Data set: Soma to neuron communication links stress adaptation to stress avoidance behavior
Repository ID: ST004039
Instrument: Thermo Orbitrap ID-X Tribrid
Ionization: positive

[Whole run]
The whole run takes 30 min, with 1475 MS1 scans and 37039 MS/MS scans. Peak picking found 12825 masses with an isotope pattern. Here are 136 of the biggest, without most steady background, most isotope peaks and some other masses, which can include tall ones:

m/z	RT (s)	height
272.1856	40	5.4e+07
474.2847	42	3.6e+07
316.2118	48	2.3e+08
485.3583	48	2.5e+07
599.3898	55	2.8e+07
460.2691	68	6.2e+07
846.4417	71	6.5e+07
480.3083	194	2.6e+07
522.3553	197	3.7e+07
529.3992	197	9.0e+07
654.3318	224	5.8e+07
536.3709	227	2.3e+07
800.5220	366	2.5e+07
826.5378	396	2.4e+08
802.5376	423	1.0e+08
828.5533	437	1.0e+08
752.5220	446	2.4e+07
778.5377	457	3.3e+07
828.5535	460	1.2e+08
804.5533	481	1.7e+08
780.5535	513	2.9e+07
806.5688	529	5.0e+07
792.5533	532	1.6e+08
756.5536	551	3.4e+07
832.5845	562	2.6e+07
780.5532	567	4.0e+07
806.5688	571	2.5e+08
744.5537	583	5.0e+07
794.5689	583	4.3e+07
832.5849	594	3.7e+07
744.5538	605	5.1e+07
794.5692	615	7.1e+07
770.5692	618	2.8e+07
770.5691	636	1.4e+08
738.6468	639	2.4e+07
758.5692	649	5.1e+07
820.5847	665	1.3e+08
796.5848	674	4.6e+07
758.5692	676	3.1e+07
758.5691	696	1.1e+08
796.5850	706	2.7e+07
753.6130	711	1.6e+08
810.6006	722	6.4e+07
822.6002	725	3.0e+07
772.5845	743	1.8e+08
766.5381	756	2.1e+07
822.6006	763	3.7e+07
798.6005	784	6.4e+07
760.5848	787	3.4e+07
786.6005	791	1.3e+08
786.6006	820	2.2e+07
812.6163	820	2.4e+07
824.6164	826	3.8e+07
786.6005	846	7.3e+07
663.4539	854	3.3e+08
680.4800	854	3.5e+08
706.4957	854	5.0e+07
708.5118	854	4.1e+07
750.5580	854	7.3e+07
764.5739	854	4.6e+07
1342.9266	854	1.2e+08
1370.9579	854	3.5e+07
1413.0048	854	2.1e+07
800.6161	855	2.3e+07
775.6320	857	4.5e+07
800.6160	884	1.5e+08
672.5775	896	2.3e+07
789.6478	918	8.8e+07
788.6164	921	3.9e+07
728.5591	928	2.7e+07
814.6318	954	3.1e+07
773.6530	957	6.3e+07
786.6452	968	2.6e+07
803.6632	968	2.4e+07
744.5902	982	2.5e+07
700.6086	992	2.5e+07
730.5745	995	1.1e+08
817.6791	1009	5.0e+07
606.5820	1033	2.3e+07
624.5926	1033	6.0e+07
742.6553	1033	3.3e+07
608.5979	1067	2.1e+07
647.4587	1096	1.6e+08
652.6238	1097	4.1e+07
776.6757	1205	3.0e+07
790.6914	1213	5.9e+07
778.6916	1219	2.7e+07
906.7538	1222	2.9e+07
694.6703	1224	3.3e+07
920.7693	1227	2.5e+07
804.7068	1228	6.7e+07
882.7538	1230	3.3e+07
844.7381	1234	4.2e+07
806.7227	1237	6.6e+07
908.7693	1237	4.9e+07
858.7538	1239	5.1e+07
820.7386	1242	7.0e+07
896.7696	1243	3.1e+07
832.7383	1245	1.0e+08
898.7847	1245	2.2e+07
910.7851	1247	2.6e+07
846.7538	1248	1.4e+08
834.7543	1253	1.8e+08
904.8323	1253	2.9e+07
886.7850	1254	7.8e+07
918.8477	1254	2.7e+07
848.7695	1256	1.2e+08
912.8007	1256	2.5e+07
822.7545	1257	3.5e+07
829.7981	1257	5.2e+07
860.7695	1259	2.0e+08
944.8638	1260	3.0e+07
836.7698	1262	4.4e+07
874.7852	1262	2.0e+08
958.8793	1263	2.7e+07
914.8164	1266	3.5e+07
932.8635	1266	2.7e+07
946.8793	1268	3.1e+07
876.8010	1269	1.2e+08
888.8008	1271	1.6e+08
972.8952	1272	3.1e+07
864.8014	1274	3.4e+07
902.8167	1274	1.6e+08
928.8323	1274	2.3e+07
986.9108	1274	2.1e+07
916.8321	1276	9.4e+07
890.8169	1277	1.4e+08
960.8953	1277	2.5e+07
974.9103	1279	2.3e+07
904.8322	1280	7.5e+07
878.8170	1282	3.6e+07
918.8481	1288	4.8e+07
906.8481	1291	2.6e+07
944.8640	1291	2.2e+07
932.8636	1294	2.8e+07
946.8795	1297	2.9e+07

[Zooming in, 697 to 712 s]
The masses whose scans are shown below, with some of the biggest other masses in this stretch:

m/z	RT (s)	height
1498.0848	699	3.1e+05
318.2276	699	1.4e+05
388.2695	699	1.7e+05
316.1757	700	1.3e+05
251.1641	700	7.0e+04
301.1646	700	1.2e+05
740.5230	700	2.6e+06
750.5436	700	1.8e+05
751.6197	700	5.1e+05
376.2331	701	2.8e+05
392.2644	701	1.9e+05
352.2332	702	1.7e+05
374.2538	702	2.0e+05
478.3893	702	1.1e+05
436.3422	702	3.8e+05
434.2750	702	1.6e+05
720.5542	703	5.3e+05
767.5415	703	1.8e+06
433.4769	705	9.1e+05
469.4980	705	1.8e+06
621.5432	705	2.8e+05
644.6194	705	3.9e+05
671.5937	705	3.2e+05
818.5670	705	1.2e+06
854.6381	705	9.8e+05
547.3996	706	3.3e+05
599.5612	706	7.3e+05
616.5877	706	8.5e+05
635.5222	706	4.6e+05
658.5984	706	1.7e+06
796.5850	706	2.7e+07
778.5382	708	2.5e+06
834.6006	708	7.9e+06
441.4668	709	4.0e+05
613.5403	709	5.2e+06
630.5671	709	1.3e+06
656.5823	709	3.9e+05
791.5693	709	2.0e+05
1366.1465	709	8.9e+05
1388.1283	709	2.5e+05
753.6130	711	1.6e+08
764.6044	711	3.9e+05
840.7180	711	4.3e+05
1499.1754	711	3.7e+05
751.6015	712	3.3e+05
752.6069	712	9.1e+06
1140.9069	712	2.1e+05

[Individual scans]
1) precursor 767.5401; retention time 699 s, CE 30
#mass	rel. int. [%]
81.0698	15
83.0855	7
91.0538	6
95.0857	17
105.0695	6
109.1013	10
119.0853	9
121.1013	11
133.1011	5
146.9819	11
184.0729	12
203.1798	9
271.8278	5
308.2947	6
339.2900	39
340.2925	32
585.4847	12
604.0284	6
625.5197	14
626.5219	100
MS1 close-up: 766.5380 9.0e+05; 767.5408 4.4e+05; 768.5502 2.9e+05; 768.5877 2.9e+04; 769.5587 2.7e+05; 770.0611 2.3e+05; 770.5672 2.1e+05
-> Tentative composition C43H77NO8P+. The selected precursor is its M+1 isotope peak.

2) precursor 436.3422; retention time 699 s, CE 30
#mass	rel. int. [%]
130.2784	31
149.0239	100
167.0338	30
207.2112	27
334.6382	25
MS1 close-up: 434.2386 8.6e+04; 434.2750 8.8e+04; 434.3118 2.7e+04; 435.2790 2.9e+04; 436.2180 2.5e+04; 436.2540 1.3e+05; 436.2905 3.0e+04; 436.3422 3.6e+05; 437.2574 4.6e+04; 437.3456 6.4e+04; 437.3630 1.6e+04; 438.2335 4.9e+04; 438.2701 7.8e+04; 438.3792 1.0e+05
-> Composition C26H46NO4+; not identified further. Class: Benzene and substituted derivatives.
Candidates for C26H42O4 [M+NH4]+, with the chance of each:
- Dinonyl phthalate, CCCCCCCCCOC(=O)c1ccccc1C(=O)OCCCCCCCCC (0.09)
- 2-octadecoxycarbonylbenzoic acid, CCCCCCCCCCCCCCCCCCOC(=O)c1ccccc1C(=O)O (0.04)
- Octyl decyl phthalate, CCCCCCCCCCOC(=O)c1ccccc1C(=O)OCCCCCCCC (0.03)
- not listed (0.84)
Fragment ions:
- 207.2112 C15H27+
- 167.0338 C8H7O4+
- 149.0239 C8H5O3+

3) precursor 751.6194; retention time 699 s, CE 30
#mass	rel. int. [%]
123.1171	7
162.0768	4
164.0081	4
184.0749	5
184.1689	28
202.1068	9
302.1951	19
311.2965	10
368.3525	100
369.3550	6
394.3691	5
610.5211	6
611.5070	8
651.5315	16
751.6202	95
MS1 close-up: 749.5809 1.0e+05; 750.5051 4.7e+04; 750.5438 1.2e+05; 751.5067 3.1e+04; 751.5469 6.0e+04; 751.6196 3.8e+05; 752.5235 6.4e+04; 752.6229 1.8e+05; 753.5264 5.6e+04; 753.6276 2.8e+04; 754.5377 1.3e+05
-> Ranked ion formulas (unconfirmed): C44H83N2O7+ 0.59. Under C44H83N2O7+: assigned product ions: 651.5315 C38H71N2O6+, 368.3525 C23H46NO2+, 302.1951 C15H28NO5+, 202.1068 C9H16NO4+, 184.1689 C11H22NO+, 184.0749 C12H10NO+, 162.0768 C6H12NO4+, 123.1171 C9H15+.

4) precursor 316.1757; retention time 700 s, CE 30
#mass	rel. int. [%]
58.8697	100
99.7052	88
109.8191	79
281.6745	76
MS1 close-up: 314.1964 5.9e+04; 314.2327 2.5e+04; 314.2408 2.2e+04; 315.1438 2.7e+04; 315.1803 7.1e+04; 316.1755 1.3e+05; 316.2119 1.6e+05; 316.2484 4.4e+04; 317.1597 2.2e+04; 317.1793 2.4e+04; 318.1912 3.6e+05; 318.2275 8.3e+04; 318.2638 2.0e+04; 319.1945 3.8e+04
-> Tentative composition C15H26NO6+. Another ion of the same compound would help confirm this. Some main peaks are unassigned, so the spectrum may be mixed. The spectrum may be mixed.

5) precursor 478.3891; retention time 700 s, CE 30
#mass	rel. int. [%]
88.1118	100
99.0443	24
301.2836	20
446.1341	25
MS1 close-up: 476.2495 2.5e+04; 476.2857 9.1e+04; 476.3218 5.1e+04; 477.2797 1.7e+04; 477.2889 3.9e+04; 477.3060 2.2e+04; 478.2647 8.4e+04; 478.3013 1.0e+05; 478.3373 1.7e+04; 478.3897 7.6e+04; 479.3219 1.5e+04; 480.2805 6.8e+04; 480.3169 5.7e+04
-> Tentative composition C29H52NO4+. Class: Steroids and steroid derivatives. The spectrum may be mixed.
Fragment ions:
- 99.0443 C5H7O2+
- 88.1118 C5H14N+

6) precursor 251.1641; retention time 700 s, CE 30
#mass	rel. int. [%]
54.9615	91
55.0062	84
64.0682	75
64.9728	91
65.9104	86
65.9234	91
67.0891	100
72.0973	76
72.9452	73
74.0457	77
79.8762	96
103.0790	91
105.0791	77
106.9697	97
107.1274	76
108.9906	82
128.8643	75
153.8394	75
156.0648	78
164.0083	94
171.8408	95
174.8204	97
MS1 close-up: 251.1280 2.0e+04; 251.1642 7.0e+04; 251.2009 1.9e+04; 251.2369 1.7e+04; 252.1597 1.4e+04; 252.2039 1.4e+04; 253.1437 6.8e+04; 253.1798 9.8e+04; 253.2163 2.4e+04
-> Tentative composition C15H23O3+. A better scan would help confirm this. Some main peaks are unassigned, so the spectrum may be mixed.

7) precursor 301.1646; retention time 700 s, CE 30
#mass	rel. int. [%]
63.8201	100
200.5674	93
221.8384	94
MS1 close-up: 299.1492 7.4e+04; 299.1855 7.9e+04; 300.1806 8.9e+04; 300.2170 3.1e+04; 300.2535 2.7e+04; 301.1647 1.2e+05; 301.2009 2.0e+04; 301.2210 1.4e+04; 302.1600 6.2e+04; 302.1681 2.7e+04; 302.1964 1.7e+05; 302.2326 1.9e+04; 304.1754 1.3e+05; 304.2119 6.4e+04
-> Tentative composition C15H25O6+. Another ion of the same compound would help confirm this. Some main peaks are unassigned, so the spectrum may be mixed.

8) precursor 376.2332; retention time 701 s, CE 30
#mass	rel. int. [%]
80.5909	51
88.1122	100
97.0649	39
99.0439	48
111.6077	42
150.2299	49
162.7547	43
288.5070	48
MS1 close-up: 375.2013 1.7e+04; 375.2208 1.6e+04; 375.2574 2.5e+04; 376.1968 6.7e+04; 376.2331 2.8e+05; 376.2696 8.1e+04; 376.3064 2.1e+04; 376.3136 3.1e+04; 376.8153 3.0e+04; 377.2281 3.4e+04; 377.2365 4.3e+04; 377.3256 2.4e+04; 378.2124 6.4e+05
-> Tentative composition C18H34NO7+. A better scan would help confirm this. Some main peaks are unassigned, so the spectrum may be mixed.

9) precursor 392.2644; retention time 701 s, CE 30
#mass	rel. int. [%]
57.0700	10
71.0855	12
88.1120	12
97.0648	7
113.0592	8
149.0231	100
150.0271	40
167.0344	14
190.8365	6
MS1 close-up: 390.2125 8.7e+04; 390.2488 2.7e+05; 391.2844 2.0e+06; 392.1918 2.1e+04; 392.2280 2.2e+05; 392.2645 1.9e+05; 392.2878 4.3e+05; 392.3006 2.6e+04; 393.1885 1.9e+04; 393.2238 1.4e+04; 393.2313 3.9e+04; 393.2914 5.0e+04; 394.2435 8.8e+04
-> Fragments with one fitting formula: 113.0592 C6H9O2+, 97.0648 C6H9O+, 88.1120 C5H14N+, 71.0855 C5H11+, 57.0700 C4H9+. The spectrum may be mixed.

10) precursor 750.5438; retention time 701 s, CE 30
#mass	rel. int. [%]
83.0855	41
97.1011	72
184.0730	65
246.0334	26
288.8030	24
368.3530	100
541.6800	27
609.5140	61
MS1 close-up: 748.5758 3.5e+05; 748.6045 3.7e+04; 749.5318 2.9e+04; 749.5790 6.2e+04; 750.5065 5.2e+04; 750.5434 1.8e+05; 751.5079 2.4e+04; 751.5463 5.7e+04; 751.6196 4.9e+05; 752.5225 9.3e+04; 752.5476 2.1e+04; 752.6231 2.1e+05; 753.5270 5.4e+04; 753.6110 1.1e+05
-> Tentative composition C43H77NO7P+.
Fragment ions:
- 184.0730 C5H15NO4P+
- 97.1011 C7H13+
- 83.0855 C6H11+

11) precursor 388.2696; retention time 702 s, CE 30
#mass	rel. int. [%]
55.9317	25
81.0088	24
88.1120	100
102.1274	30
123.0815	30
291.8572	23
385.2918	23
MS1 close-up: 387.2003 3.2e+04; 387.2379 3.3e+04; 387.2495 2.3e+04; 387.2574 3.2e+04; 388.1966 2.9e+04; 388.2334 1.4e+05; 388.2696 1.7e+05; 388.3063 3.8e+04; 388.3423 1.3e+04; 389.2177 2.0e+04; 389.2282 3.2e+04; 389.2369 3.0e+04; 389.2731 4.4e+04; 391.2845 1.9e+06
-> Tentative composition C20H38NO6+. Another ion of the same compound would help confirm this. The spectrum may be mixed.
Fragment ions:
- 102.1274 C6H16N+
- 88.1120 C5H14N+

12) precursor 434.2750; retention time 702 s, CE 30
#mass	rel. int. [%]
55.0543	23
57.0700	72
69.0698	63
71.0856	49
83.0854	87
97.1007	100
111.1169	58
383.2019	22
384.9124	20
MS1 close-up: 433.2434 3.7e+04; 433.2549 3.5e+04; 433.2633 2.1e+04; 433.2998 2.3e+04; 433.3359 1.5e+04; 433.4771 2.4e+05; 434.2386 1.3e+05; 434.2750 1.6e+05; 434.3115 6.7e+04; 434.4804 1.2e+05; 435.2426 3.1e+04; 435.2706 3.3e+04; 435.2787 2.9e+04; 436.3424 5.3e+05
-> Ranked ion formulas (unconfirmed): C21H40NO8+ 0.92. Top candidate: [M+NH4]+ of C21H36O8. Under C21H40NO8+: fragment formulas: 111.1169 C8H15+, 97.1007 C7H13+, 83.0854 C6H11+, 71.0856 C5H11+, 69.0698 C5H9+, 57.0700 C4H9+, 55.0543 C4H7+. The spectrum may be mixed.

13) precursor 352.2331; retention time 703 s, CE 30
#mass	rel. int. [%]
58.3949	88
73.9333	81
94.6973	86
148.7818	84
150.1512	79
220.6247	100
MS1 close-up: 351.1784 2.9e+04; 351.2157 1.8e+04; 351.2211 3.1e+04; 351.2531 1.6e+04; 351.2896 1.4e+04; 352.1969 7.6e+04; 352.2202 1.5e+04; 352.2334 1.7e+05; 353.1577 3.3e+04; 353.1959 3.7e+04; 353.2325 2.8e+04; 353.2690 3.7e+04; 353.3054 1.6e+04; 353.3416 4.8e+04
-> Tentative composition C16H34NO7+. Another ion of the same compound would help confirm this. Some main peaks are unassigned, so the spectrum may be mixed.

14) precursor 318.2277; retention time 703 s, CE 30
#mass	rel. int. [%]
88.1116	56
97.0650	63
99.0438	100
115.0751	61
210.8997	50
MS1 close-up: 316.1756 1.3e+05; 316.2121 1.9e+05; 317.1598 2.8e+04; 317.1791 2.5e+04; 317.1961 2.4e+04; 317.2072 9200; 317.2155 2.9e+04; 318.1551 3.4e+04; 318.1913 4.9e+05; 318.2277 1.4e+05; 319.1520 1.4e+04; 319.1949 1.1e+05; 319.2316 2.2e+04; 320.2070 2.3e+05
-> Tentative composition C16H32NO5+. The spectrum may be mixed.
Fragment ions:
- 115.0751 C6H11O2+
- 99.0438 C5H7O2+
- 97.0650 C6H9O+
- 88.1116 C5H14N+

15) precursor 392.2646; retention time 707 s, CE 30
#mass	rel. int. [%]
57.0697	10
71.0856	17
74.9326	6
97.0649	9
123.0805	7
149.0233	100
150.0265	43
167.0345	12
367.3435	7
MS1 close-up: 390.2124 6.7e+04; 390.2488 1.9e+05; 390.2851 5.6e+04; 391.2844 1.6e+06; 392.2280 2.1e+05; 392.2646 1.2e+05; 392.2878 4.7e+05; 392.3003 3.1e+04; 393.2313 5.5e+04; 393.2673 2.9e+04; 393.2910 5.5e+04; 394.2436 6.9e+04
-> Fragments with one fitting formula: 123.0805 C8H11O+, 97.0649 C6H9O+, 71.0856 C5H11+, 57.0697 C4H9+. The spectrum may be mixed.

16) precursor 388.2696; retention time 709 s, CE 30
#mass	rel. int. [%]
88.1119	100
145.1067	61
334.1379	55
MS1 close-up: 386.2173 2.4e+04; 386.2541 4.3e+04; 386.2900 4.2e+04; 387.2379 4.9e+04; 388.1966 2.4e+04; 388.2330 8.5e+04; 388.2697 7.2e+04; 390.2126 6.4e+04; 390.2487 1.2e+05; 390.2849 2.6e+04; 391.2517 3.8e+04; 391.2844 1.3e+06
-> Tentative composition C20H38NO6+. Another ion of the same compound would help confirm this. The spectrum may be mixed.

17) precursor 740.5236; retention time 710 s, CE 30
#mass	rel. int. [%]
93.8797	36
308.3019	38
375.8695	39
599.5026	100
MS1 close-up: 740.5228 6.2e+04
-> Tentative composition C41H75NO8P+. A better scan would help confirm this. Some main peaks are unassigned, so the spectrum may be mixed.

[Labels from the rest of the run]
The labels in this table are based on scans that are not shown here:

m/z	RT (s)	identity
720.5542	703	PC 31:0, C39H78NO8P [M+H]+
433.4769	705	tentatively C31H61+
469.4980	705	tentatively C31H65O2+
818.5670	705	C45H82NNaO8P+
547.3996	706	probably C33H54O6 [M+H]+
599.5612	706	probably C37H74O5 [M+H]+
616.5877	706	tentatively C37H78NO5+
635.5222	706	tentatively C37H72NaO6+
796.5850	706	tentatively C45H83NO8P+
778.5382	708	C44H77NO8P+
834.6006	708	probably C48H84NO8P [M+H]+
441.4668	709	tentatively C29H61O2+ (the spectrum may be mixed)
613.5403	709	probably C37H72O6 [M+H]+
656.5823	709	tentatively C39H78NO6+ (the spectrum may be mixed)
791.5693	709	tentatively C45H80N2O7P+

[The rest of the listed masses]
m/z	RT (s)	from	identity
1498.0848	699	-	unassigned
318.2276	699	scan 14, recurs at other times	tentatively C16H32NO5+ (the spectrum may be mixed) (perhaps background, or a peak's tail)
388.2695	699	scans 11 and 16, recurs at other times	tentatively C20H38NO6+ (the spectrum may be mixed) (perhaps background, or a peak's tail)
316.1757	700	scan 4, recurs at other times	tentatively C15H26NO6+ (the spectrum may be mixed) (perhaps background, or a peak's tail)
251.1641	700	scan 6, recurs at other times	tentatively C15H23O3+ (the spectrum may be mixed) (perhaps background, or a peak's tail)
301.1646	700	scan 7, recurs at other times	tentatively C15H25O6+ (the spectrum may be mixed) (perhaps background, or a peak's tail)
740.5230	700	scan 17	tentatively C41H75NO8P+ (the spectrum may be mixed)
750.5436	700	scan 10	tentatively C43H77NO7P+
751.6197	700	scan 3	unassigned
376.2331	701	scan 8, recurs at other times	tentatively C18H34NO7+ (the spectrum may be mixed) (perhaps background, or a peak's tail)
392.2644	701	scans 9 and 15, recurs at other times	unassigned (perhaps background, or a peak's tail)
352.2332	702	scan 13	tentatively C16H34NO7+ (the spectrum may be mixed)
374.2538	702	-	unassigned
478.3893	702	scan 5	tentatively C29H52NO4+ (the spectrum may be mixed)
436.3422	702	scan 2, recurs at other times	C26H46NO4+ (perhaps background, or a peak's tail)
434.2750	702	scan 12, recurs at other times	unassigned (perhaps background, or a peak's tail)
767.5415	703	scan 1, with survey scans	probably an isotope peak of 766.5381
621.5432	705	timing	probably [M+Na]+ of the molecule that gives 599.5612 (C37H74O5)
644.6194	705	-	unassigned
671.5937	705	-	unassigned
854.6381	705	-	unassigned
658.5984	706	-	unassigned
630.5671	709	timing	probably [M+NH4]+ of the molecule that gives 613.5403 (C37H72O6)
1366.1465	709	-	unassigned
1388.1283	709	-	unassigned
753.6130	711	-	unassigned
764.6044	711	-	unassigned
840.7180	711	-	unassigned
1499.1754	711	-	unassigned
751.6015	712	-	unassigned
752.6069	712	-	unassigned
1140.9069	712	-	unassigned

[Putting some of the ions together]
- At 706 s, 2 masses probably come from one molecule, C37H74O5: 599.5612 [M+H]+ and 621.5432 [M+Na]+.
- At 709 s, 2 masses probably come from one molecule, C37H72O6: 613.5403 [M+H]+ and 630.5671 [M+NH4]+.